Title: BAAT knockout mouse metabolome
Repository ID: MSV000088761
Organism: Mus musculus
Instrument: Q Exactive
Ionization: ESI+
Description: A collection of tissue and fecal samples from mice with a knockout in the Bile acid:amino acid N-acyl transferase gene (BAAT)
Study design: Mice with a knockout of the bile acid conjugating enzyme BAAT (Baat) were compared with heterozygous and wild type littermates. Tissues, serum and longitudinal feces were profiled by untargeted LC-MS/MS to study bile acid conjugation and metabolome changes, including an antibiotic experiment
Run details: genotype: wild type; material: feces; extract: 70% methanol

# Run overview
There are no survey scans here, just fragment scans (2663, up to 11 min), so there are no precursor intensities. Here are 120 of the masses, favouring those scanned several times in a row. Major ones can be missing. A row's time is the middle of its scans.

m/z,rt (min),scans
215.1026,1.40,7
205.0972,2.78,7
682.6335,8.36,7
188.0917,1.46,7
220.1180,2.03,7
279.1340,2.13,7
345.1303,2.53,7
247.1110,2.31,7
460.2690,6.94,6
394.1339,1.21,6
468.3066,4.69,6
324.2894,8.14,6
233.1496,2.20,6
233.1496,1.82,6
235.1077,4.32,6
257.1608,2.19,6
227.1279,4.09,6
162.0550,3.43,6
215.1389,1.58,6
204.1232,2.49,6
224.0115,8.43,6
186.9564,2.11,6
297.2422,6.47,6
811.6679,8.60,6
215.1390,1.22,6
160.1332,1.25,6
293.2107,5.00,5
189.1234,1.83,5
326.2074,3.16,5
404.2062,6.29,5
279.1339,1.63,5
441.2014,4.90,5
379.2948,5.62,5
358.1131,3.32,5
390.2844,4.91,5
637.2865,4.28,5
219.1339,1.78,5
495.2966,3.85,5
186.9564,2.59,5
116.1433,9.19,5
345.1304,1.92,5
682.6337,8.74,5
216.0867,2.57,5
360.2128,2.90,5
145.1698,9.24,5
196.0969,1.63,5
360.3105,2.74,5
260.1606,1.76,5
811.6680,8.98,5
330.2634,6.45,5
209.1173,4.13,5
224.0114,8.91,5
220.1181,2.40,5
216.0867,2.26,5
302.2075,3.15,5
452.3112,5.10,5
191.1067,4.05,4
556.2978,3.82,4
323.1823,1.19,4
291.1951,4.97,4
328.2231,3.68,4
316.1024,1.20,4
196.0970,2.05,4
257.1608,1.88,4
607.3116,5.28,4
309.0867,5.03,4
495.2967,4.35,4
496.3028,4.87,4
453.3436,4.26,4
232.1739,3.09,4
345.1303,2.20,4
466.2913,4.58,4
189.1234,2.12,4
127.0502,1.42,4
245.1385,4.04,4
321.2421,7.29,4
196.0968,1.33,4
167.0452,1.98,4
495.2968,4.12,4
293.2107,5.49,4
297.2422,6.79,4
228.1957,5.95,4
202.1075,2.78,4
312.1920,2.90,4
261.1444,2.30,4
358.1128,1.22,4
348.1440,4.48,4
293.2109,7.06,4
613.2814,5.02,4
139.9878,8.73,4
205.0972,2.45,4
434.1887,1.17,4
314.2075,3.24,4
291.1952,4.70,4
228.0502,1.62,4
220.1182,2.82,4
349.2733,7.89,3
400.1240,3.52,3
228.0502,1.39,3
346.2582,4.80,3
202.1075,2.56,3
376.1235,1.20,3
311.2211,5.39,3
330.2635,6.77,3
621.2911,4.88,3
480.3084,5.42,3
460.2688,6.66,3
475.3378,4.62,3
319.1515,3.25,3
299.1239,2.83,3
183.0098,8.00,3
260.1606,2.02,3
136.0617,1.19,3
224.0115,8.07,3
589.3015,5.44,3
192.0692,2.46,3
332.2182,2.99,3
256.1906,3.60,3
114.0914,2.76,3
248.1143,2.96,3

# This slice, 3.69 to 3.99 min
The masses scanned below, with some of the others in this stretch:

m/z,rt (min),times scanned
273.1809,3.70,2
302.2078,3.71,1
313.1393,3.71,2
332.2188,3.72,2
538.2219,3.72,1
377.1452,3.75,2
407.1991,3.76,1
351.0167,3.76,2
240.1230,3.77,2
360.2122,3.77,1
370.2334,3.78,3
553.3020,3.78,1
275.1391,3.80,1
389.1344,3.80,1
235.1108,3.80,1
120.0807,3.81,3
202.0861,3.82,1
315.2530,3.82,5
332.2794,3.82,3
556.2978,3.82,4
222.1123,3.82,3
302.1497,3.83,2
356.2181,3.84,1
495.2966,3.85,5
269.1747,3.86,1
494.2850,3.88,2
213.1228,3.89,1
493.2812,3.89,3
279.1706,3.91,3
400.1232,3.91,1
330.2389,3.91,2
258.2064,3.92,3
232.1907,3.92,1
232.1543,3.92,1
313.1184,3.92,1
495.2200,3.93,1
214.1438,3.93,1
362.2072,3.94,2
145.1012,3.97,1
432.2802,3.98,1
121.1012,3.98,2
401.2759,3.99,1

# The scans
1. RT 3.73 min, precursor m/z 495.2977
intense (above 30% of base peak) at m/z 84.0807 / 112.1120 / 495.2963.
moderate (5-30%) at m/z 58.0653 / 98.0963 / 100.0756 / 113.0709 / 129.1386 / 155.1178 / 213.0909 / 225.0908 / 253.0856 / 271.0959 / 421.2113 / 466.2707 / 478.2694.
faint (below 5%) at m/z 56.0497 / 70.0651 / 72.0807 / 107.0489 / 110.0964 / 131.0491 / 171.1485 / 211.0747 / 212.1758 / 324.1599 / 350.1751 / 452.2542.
C28H39N4O4+; most likely C28H38N4O4 as [M+H]+. No structure assigned. Confidence 0.97.
Ranked candidates for C28H38N4O4 [M+H]+:
  O=C1CC2NCCCNCCCCN(CCCN1)C(=O)CCc1ccc(O)c(c1)Oc1ccc2cc1 (in silico): 0.17
  O=C1CC2NCCCNCCCCN(CCCN1)C(=O)C(Cc1ccc(O)cc1)c1cc2ccc1O (in silico): 0.03
  other: 0.80
Peak assignments:
  495.2963: C28H39N4O4+ precursor
  478.2694: C28H36N3O4+
  466.2707: C27H36N3O4+
  452.2542: C26H34N3O4+
  421.2113: C25H29N2O4+
  350.1751: C22H24NO3+
  324.1599: C20H22NO3+
  271.0959: C16H15O4+
  253.0856: C16H13O3+
  225.0908: C15H13O2+
  213.0909: C14H13O2+
  212.1758: C11H22N3O+
  211.0747: C14H11O2+
  171.1485: C9H19N2O+
  155.1178: C8H15N2O+
  131.0491: C9H7O+
  129.1386: C7H17N2+
  113.0709: C5H9N2O+
  112.1120: C7H14N+
  110.0964: C7H12N+
  107.0489: C7H7O+
  100.0756: C5H10NO+
  98.0963: C6H12N+
  84.0807: C5H10N+
  72.0807: C4H10N+
  70.0651: C4H8N+
  58.0653: C3H8N+
  56.0497: C3H6N+

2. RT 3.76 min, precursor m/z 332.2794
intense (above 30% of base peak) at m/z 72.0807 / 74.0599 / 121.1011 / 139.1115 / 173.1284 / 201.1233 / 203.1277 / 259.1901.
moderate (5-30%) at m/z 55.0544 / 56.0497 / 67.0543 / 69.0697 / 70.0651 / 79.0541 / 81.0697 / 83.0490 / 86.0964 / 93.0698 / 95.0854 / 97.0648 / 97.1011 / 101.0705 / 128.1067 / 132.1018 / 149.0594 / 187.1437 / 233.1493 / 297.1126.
The ion is C18H38NO4+. Confidence 1.00. Likely class: Fatty Acyls.
Peak assignments:
  259.1901: C14H27O4+
  203.1277: C10H19O4+
  139.1115: C9H15O+
  121.1011: C9H13+
  97.1011: C7H13+
  97.0648: C6H9O+
  95.0854: C7H11+
  93.0698: C7H9+
  83.0490: C5H7O+
  81.0697: C6H9+
  79.0541: C6H7+
  69.0697: C5H9+
  67.0543: C5H7+
  55.0544: C4H7+

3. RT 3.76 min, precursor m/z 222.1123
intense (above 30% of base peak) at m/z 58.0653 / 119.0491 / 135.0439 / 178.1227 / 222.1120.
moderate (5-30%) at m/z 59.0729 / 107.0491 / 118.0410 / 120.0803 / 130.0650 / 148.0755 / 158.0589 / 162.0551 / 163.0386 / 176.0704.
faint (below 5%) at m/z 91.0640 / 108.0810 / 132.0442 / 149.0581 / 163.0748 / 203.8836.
The ion is C12H16NO3+. Confidence 1.00.
Peak assignments:
  222.1120: C12H16NO3+ precursor
  178.1227: C11H16NO+
  176.0704: C10H10NO2+
  163.0748: C10H11O2+
  163.0386: C9H7O3+
  162.0551: C9H8NO2+
  148.0755: C9H10NO+
  135.0439: C8H7O2+
  132.0442: C8H6NO+
  130.0650: C9H8N+
  120.0803: C8H10N+
  119.0491: C8H7O+
  118.0410: C8H6O+•
  108.0810: C7H10N+
  107.0491: C7H7O+
  58.0653: C3H8N+

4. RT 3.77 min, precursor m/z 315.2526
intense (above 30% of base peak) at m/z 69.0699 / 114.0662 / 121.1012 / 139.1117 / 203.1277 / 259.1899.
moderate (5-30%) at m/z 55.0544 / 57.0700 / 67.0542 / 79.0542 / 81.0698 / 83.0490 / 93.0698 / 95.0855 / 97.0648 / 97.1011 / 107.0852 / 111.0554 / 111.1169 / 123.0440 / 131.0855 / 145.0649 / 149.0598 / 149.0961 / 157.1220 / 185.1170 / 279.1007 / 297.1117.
Putatively Dibutyl sebacate (C18H34O4, [M+H]+): CCCCOC(=O)CCCCCCCCC(=O)OCCCC.
Peak assignments:
  259.1899: C14H27O4+ (*OC(=O)CCCCCCCCC(=O)OCCCC)
  203.1277: C10H19O4+
  185.1170: C10H17O3+
  157.1220: C9H17O2+ (*CCCCC(=O)OCCCC)
  149.0961: C10H13O+
  139.1117: C9H15O+
  131.0855: C10H11+
  121.1012: C9H13+
  111.1169: C8H15+
  107.0852: C8H11+
  97.1011: C7H13+
  97.0648: C6H9O+
  95.0855: C7H11+
  93.0698: C7H9+
  83.0490: C5H7O+
  81.0698: C6H9+
  79.0542: C6H7+
  69.0699: C5H9+
  67.0542: C5H7+
  57.0700: C4H9+ (*CCCC)
  55.0544: C4H7+

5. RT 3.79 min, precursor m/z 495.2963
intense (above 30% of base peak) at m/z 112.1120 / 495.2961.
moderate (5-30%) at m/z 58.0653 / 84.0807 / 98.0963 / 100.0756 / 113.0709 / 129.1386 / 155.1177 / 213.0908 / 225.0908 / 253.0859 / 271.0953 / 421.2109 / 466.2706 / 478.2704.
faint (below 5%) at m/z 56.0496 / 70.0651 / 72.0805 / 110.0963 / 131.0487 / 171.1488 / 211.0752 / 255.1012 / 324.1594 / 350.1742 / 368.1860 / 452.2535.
C28H39N4O4+; most likely C28H38N4O4 as [M+H]+. No structure assigned. Confidence 0.97. Likely class: Macrolactams.
Ranked candidates for C28H38N4O4 [M+H]+:
  O=C1CC2NCCCNCCCCN(CCCN1)C(=O)CCc1ccc(O)c(c1)Oc1ccc2cc1 (in silico): 0.17
  O=C1CC2NCCCNCCCCN(CCCN1)C(=O)C(Cc1ccc(O)cc1)c1cc2ccc1O (in silico): 0.03
  other: 0.80
Peak assignments:
  495.2961: C28H39N4O4+ precursor
  478.2704: C28H36N3O4+
  466.2706: C27H36N3O4+
  452.2535: C26H34N3O4+
  421.2109: C25H29N2O4+
  368.1860: C22H26NO4+
  350.1742: C22H24NO3+
  324.1594: C20H22NO3+
  271.0953: C16H15O4+
  255.1012: C16H15O3+
  253.0859: C16H13O3+
  225.0908: C15H13O2+
  213.0908: C14H13O2+
  211.0752: C14H11O2+
  171.1488: C9H19N2O+
  155.1177: C8H15N2O+
  131.0487: C9H7O+
  129.1386: C7H17N2+
  113.0709: C5H9N2O+
  112.1120: C7H14N+
  110.0963: C7H12N+
  100.0756: C5H10NO+
  98.0963: C6H12N+
  84.0807: C5H10N+
  72.0805: C4H10N+
  70.0651: C4H8N+
  58.0653: C3H8N+
  56.0496: C3H6N+

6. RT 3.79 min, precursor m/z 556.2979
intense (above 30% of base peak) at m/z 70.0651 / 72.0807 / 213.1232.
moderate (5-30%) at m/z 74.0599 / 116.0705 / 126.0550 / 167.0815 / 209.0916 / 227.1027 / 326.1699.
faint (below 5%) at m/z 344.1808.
C25H42N5O9+; most likely C25H41N5O9 as [M+H]+. No structure assigned. Confidence 0.99. Likely class: Polypeptides.
Ranked candidates for C25H41N5O9 [M+H]+:
  CC(=O)NC(C(=O)NC(C(=O)NC(C(=O)N1CCCC1C(=O)N1CCCC1C(=O)O)C(C)C)C(C)O)C(C)O (in silico): 0.20
  other: 0.80
Peak assignments:
  344.1808: C15H26N3O6+
  326.1699: C15H24N3O5+
  227.1027: C10H15N2O4+
  213.1232: C10H17N2O3+
  209.0916: C10H13N2O3+
  167.0815: C8H11N2O2+
  126.0550: C6H8NO2+
  116.0705: C5H10NO2+
  74.0599: C3H8NO+
  72.0807: C4H10N+
  70.0651: C4H8N+

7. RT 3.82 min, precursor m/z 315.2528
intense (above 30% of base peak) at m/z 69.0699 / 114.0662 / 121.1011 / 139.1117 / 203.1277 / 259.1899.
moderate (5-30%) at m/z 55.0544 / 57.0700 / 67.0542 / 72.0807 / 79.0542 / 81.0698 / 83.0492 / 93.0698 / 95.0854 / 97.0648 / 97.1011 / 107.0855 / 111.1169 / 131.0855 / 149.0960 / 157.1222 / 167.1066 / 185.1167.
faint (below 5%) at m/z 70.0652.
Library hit: Dibutyl sebacate; C18H34O4; [M+H]+; CCCCOC(=O)CCCCCCCCC(=O)OCCCC.
Peak assignments:
  259.1899: C14H27O4+ (*OC(=O)CCCCCCCCC(=O)OCCCC)
  203.1277: C10H19O4+
  185.1167: C10H17O3+
  167.1066: C10H15O2+
  157.1222: C9H17O2+ (*CCCCC(=O)OCCCC)
  149.0960: C10H13O+
  139.1117: C9H15O+
  131.0855: C10H11+
  121.1011: C9H13+
  111.1169: C8H15+
  107.0855: C8H11+
  97.1011: C7H13+
  97.0648: C6H9O+
  95.0854: C7H11+
  93.0698: C7H9+
  83.0492: C5H7O+
  81.0698: C6H9+
  79.0542: C6H7+
  69.0699: C5H9+
  67.0542: C5H7+
  57.0700: C4H9+ (*CCCC)
  55.0544: C4H7+

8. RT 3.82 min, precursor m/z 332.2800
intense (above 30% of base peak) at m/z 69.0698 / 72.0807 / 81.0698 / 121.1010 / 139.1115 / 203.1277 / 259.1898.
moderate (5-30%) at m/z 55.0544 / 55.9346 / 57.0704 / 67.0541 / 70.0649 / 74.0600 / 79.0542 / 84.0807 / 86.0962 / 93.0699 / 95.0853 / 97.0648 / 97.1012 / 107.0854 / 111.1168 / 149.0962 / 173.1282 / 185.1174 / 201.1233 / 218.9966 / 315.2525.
The ion is C18H38NO4+. Confidence 1.00.
Peak assignments:
  315.2525: C18H35O4+
  259.1898: C14H27O4+
  203.1277: C10H19O4+
  149.0962: C10H13O+
  139.1115: C9H15O+
  121.1010: C9H13+
  111.1168: C8H15+
  107.0854: C8H11+
  97.1012: C7H13+
  97.0648: C6H9O+
  95.0853: C7H11+
  93.0699: C7H9+
  81.0698: C6H9+
  79.0542: C6H7+
  69.0698: C5H9+
  67.0541: C5H7+
  57.0704: C4H9+
  55.0544: C4H7+

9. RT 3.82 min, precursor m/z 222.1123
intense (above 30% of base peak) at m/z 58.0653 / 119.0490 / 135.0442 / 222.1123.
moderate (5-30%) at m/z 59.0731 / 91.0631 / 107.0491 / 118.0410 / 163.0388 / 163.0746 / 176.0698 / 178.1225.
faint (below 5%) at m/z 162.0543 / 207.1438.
The ion is C12H16NO3+. Confidence 1.00.
Peak assignments:
  222.1123: C12H16NO3+ precursor
  178.1225: C11H16NO+
  176.0698: C10H10NO2+
  163.0746: C10H11O2+
  163.0388: C9H7O3+
  162.0543: C9H8NO2+
  135.0442: C8H7O2+
  119.0490: C8H7O+
  118.0410: C8H6O+•
  107.0491: C7H7O+
  58.0653: C3H8N+

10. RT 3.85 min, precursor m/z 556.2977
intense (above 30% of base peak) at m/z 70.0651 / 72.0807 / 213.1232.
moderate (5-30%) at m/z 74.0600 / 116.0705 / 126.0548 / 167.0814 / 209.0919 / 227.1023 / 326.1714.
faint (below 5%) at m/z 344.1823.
C25H42N5O9+; most likely C25H41N5O9 as [M+H]+. No structure assigned. Confidence 0.99. Likely class: Polypeptides.
Ranked candidates for C25H41N5O9 [M+H]+:
  CC(=O)NC(C(=O)NC(C(=O)NC(C(=O)N1CCCC1C(=O)N1CCCC1C(=O)O)C(C)C)C(C)O)C(C)O (in silico): 0.20
  other: 0.80
Peak assignments:
  344.1823: C15H26N3O6+
  326.1714: C15H24N3O5+
  227.1023: C10H15N2O4+
  213.1232: C10H17N2O3+
  209.0919: C10H13N2O3+
  167.0814: C8H11N2O2+
  126.0548: C6H8NO2+
  116.0705: C5H10NO2+
  74.0600: C3H8NO+
  72.0807: C4H10N+
  70.0651: C4H8N+

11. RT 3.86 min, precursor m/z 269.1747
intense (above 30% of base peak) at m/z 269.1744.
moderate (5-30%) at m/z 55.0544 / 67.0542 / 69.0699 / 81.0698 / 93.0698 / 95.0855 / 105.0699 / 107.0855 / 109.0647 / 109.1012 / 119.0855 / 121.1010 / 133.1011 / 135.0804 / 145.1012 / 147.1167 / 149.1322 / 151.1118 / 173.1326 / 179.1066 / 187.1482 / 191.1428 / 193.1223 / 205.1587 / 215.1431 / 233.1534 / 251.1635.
The ion is C15H25O4+. Confidence 1.00.
Ranked candidates for C15H24O4 [M+H]+:
  CC1CCC2C(C)COC3OC4(C)CCC1C32OO4: 0.07
  Deoxydihydro-artemisinin, CC1CCC2C(C)C(O)OC3OC4(C)CCC1C32O4: 0.06
  other: 0.87
Peak assignments:
  269.1744: C15H25O4+ precursor
  251.1635: C15H23O3+
  233.1534: C15H21O2+
  215.1431: C15H19O+
  205.1587: C14H21O+
  193.1223: C12H17O2+
  191.1428: C13H19O+
  187.1482: C14H19+
  179.1066: C11H15O2+
  173.1326: C13H17+
  151.1118: C10H15O+
  149.1322: C11H17+
  147.1167: C11H15+
  145.1012: C11H13+
  135.0804: C9H11O+
  133.1011: C10H13+
  121.1010: C9H13+
  119.0855: C9H11+
  109.1012: C8H13+
  109.0647: C7H9O+
  107.0855: C8H11+
  105.0699: C8H9+
  95.0855: C7H11+
  93.0698: C7H9+
  81.0698: C6H9+
  69.0699: C5H9+
  67.0542: C5H7+
  55.0544: C4H7+

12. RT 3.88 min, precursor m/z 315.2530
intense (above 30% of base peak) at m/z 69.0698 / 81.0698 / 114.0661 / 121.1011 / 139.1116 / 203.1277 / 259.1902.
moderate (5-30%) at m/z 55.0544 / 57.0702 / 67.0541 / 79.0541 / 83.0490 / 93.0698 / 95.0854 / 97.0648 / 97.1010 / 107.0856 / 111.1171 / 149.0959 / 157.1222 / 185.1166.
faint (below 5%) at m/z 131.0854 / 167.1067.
Dibutyl sebacate, C18H34O4, [M+H]+, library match (level 2). SMILES C(CCC)OC(=O)CCCCCCCCC(=O)OCCCC.
Peak assignments:
  259.1902: C14H27O4+ (*OC(=O)CCCCCCCCC(=O)OCCCC)
  203.1277: C10H19O4+
  185.1166: C10H17O3+
  167.1067: C10H15O2+
  157.1222: C9H17O2+ (*CCCCC(=O)OCCCC)
  149.0959: C10H13O+
  139.1116: C9H15O+
  131.0854: C10H11+
  121.1011: C9H13+
  111.1171: C8H15+
  107.0856: C8H11+
  97.1010: C7H13+
  97.0648: C6H9O+
  95.0854: C7H11+
  93.0698: C7H9+
  83.0490: C5H7O+
  81.0698: C6H9+
  79.0541: C6H7+
  69.0698: C5H9+
  67.0541: C5H7+
  57.0702: C4H9+ (*CCCC)
  55.0544: C4H7+

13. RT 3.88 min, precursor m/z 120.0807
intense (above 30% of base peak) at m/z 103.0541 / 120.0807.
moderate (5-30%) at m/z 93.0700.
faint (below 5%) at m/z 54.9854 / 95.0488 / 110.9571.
The ion is C8H10N+. Confidence 1.00.
Peak assignments:
  120.0807: C8H10N+ precursor
  103.0541: C8H7+
  93.0700: C7H9+

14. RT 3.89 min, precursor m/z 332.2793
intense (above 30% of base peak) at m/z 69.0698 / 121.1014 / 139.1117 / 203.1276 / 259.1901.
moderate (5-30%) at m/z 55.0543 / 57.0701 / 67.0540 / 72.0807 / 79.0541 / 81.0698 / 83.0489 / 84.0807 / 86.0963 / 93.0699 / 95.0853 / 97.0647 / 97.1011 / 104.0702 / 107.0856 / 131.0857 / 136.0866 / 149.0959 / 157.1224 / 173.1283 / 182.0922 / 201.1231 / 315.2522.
The ion is C18H38NO4+. Confidence 1.00.
Peak assignments:
  315.2522: C18H35O4+
  259.1901: C14H27O4+
  203.1276: C10H19O4+
  157.1224: C9H17O2+
  149.0959: C10H13O+
  139.1117: C9H15O+
  131.0857: C10H11+
  121.1014: C9H13+
  107.0856: C8H11+
  97.1011: C7H13+
  97.0647: C6H9O+
  95.0853: C7H11+
  93.0699: C7H9+
  83.0489: C5H7O+
  81.0698: C6H9+
  79.0541: C6H7+
  69.0698: C5H9+
  67.0540: C5H7+
  57.0701: C4H9+
  55.0543: C4H7+

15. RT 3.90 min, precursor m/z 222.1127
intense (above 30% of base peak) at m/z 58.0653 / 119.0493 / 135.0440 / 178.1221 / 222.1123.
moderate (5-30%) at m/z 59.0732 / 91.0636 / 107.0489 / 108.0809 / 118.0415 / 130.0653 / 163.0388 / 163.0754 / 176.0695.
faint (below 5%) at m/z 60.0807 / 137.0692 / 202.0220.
The ion is C12H16NO3+. Confidence 1.00.
Peak assignments:
  222.1123: C12H16NO3+ precursor
  178.1221: C11H16NO+
  176.0695: C10H10NO2+
  163.0754: C10H11O2+
  163.0388: C9H7O3+
  135.0440: C8H7O2+
  130.0653: C9H8N+
  119.0493: C8H7O+
  118.0415: C8H6O+•
  108.0809: C7H10N+
  107.0489: C7H7O+
  60.0807: C3H10N+
  58.0653: C3H8N+

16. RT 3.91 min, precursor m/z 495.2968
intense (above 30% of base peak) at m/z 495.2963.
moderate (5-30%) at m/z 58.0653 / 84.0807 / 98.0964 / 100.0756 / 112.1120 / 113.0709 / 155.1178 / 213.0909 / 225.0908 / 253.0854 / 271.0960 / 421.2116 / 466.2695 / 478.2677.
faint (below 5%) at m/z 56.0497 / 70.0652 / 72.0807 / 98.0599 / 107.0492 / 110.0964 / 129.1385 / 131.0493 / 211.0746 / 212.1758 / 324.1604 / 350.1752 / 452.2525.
C28H39N4O4+; most likely C28H38N4O4 as [M+H]+. No structure assigned. Confidence 0.97.
Ranked candidates for C28H38N4O4 [M+H]+:
  O=C1CC2NCCCNCCCCN(CCCN1)C(=O)CCc1ccc(O)c(c1)Oc1ccc2cc1 (in silico): 0.17
  O=C1CC2NCCCNCCCCN(CCCN1)C(=O)C(Cc1ccc(O)cc1)c1cc2ccc1O (in silico): 0.03
  other: 0.80
Peak assignments:
  495.2963: C28H39N4O4+ precursor
  478.2677: C28H36N3O4+
  466.2695: C27H36N3O4+
  452.2525: C26H34N3O4+
  421.2116: C25H29N2O4+
  350.1752: C22H24NO3+
  324.1604: C20H22NO3+
  271.0960: C16H15O4+
  253.0854: C16H13O3+
  225.0908: C15H13O2+
  213.0909: C14H13O2+
  212.1758: C11H22N3O+
  211.0746: C14H11O2+
  155.1178: C8H15N2O+
  131.0493: C9H7O+
  129.1385: C7H17N2+
  113.0709: C5H9N2O+
  112.1120: C7H14N+
  110.0964: C7H12N+
  107.0492: C7H7O+
  100.0756: C5H10NO+
  98.0964: C6H12N+
  98.0599: C5H8NO+
  84.0807: C5H10N+
  72.0807: C4H10N+
  70.0652: C4H8N+
  58.0653: C3H8N+
  56.0497: C3H6N+

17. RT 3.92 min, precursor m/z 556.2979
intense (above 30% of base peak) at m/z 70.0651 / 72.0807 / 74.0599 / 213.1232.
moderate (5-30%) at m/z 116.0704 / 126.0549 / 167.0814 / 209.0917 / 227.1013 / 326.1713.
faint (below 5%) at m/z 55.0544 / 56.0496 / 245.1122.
C25H42N5O9+; most likely C25H41N5O9 as [M+H]+. No structure assigned. Confidence 0.99.
Ranked candidates for C25H41N5O9 [M+H]+:
  CC(=O)NC(C(=O)NC(C(=O)NC(C(=O)N1CCCC1C(=O)N1CCCC1C(=O)O)C(C)C)C(C)O)C(C)O (in silico): 0.20
  other: 0.80
Peak assignments:
  326.1713: C15H24N3O5+
  245.1122: C10H17N2O5+
  213.1232: C10H17N2O3+
  209.0917: C10H13N2O3+
  167.0814: C8H11N2O2+
  126.0549: C6H8NO2+
  116.0704: C5H10NO2+
  74.0599: C3H8NO+
  72.0807: C4H10N+
  70.0651: C4H8N+
  56.0496: C3H6N+
  55.0544: C4H7+

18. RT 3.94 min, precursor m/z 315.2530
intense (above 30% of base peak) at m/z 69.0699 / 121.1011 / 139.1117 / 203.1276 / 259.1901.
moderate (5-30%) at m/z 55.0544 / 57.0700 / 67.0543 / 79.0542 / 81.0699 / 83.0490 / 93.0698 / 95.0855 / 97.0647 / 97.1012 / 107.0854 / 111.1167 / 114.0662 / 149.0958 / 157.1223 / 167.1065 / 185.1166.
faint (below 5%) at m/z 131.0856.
Level 2: Dibutyl sebacate | C18H34O4 | [M+H]+ | C(CCCCCCC(=O)OCCCC)CC(=O)OCCCC.
Peak assignments:
  259.1901: C14H27O4+ (*OC(=O)CCCCCCCCC(=O)OCCCC)
  203.1276: C10H19O4+
  185.1166: C10H17O3+
  167.1065: C10H15O2+
  157.1223: C9H17O2+ (*CCCCC(=O)OCCCC)
  149.0958: C10H13O+
  139.1117: C9H15O+
  131.0856: C10H11+
  121.1011: C9H13+
  111.1167: C8H15+
  107.0854: C8H11+
  97.1012: C7H13+
  97.0647: C6H9O+
  95.0855: C7H11+
  93.0698: C7H9+
  83.0490: C5H7O+
  81.0699: C6H9+
  79.0542: C6H7+
  69.0699: C5H9+
  67.0543: C5H7+
  57.0700: C4H9+ (*CCCC)
  55.0544: C4H7+

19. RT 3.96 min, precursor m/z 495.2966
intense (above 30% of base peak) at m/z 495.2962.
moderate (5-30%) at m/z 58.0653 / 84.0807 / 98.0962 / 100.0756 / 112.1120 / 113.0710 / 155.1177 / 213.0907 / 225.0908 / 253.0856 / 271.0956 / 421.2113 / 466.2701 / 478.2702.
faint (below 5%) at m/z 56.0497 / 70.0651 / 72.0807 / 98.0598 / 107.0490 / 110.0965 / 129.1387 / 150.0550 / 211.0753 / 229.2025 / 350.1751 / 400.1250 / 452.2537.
C28H39N4O4+; most likely C28H38N4O4 as [M+H]+. No structure assigned. Confidence 0.97. Likely class: Macrolactams.
Ranked candidates for C28H38N4O4 [M+H]+:
  O=C1CC2NCCCNCCCCN(CCCN1)C(=O)CCc1ccc(O)c(c1)Oc1ccc2cc1 (in silico): 0.17
  O=C1CC2NCCCNCCCCN(CCCN1)C(=O)C(Cc1ccc(O)cc1)c1cc2ccc1O (in silico): 0.03
  other: 0.80
Peak assignments:
  495.2962: C28H39N4O4+ precursor
  478.2702: C28H36N3O4+
  466.2701: C27H36N3O4+
  452.2537: C26H34N3O4+
  421.2113: C25H29N2O4+
  350.1751: C22H24NO3+
  271.0956: C16H15O4+
  253.0856: C16H13O3+
  229.2025: C11H25N4O+
  225.0908: C15H13O2+
  213.0907: C14H13O2+
  211.0753: C14H11O2+
  155.1177: C8H15N2O+
  150.0550: C8H8NO2+
  129.1387: C7H17N2+
  113.0710: C5H9N2O+
  112.1120: C7H14N+
  110.0965: C7H12N+
  107.0490: C7H7O+
  100.0756: C5H10NO+
  98.0962: C6H12N+
  98.0598: C5H8NO+
  84.0807: C5H10N+
  72.0807: C4H10N+
  70.0651: C4H8N+
  58.0653: C3H8N+
  56.0497: C3H6N+

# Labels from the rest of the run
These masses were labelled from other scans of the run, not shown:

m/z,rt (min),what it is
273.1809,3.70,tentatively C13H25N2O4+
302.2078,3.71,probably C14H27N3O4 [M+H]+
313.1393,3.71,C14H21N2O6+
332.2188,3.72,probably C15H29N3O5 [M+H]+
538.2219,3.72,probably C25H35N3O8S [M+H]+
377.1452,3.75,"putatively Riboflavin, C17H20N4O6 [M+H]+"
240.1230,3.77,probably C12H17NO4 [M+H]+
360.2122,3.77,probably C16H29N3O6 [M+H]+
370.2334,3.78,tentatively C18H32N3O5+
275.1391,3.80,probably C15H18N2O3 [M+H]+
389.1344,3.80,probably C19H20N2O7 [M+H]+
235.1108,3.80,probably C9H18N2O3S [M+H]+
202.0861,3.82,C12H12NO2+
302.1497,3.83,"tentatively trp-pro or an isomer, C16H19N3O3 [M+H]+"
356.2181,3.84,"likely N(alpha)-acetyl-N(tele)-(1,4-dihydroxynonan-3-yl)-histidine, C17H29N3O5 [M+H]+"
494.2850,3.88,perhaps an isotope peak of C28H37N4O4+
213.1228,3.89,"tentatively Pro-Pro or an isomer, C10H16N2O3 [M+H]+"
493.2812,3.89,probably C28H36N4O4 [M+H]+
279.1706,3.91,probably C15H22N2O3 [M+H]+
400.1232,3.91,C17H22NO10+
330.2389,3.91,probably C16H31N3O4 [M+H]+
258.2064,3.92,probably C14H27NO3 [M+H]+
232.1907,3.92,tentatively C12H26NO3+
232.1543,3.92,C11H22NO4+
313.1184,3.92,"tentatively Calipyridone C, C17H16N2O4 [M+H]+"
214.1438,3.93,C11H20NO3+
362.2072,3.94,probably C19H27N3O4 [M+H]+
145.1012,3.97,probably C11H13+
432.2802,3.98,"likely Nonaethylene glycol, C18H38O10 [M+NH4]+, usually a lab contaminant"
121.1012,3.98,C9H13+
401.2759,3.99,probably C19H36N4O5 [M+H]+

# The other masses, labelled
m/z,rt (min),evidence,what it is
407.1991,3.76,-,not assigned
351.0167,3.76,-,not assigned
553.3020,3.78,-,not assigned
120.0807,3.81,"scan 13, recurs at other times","C8H10N+ (perhaps background, or a peak's tail)"
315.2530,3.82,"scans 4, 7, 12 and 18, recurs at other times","putatively Dibutyl sebacate, C18H34O4 [M+H]+, usually a lab contaminant (perhaps background, or a peak's tail)"
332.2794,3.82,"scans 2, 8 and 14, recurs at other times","C18H38NO4+ (perhaps background, or a peak's tail)"
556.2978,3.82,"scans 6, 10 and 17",probably C25H41N5O9 [M+H]+
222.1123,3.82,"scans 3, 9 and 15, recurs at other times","C12H16NO3+ (perhaps background, or a peak's tail)"
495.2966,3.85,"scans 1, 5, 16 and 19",probably C28H38N4O4 [M+H]+
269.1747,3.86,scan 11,C15H25O4+
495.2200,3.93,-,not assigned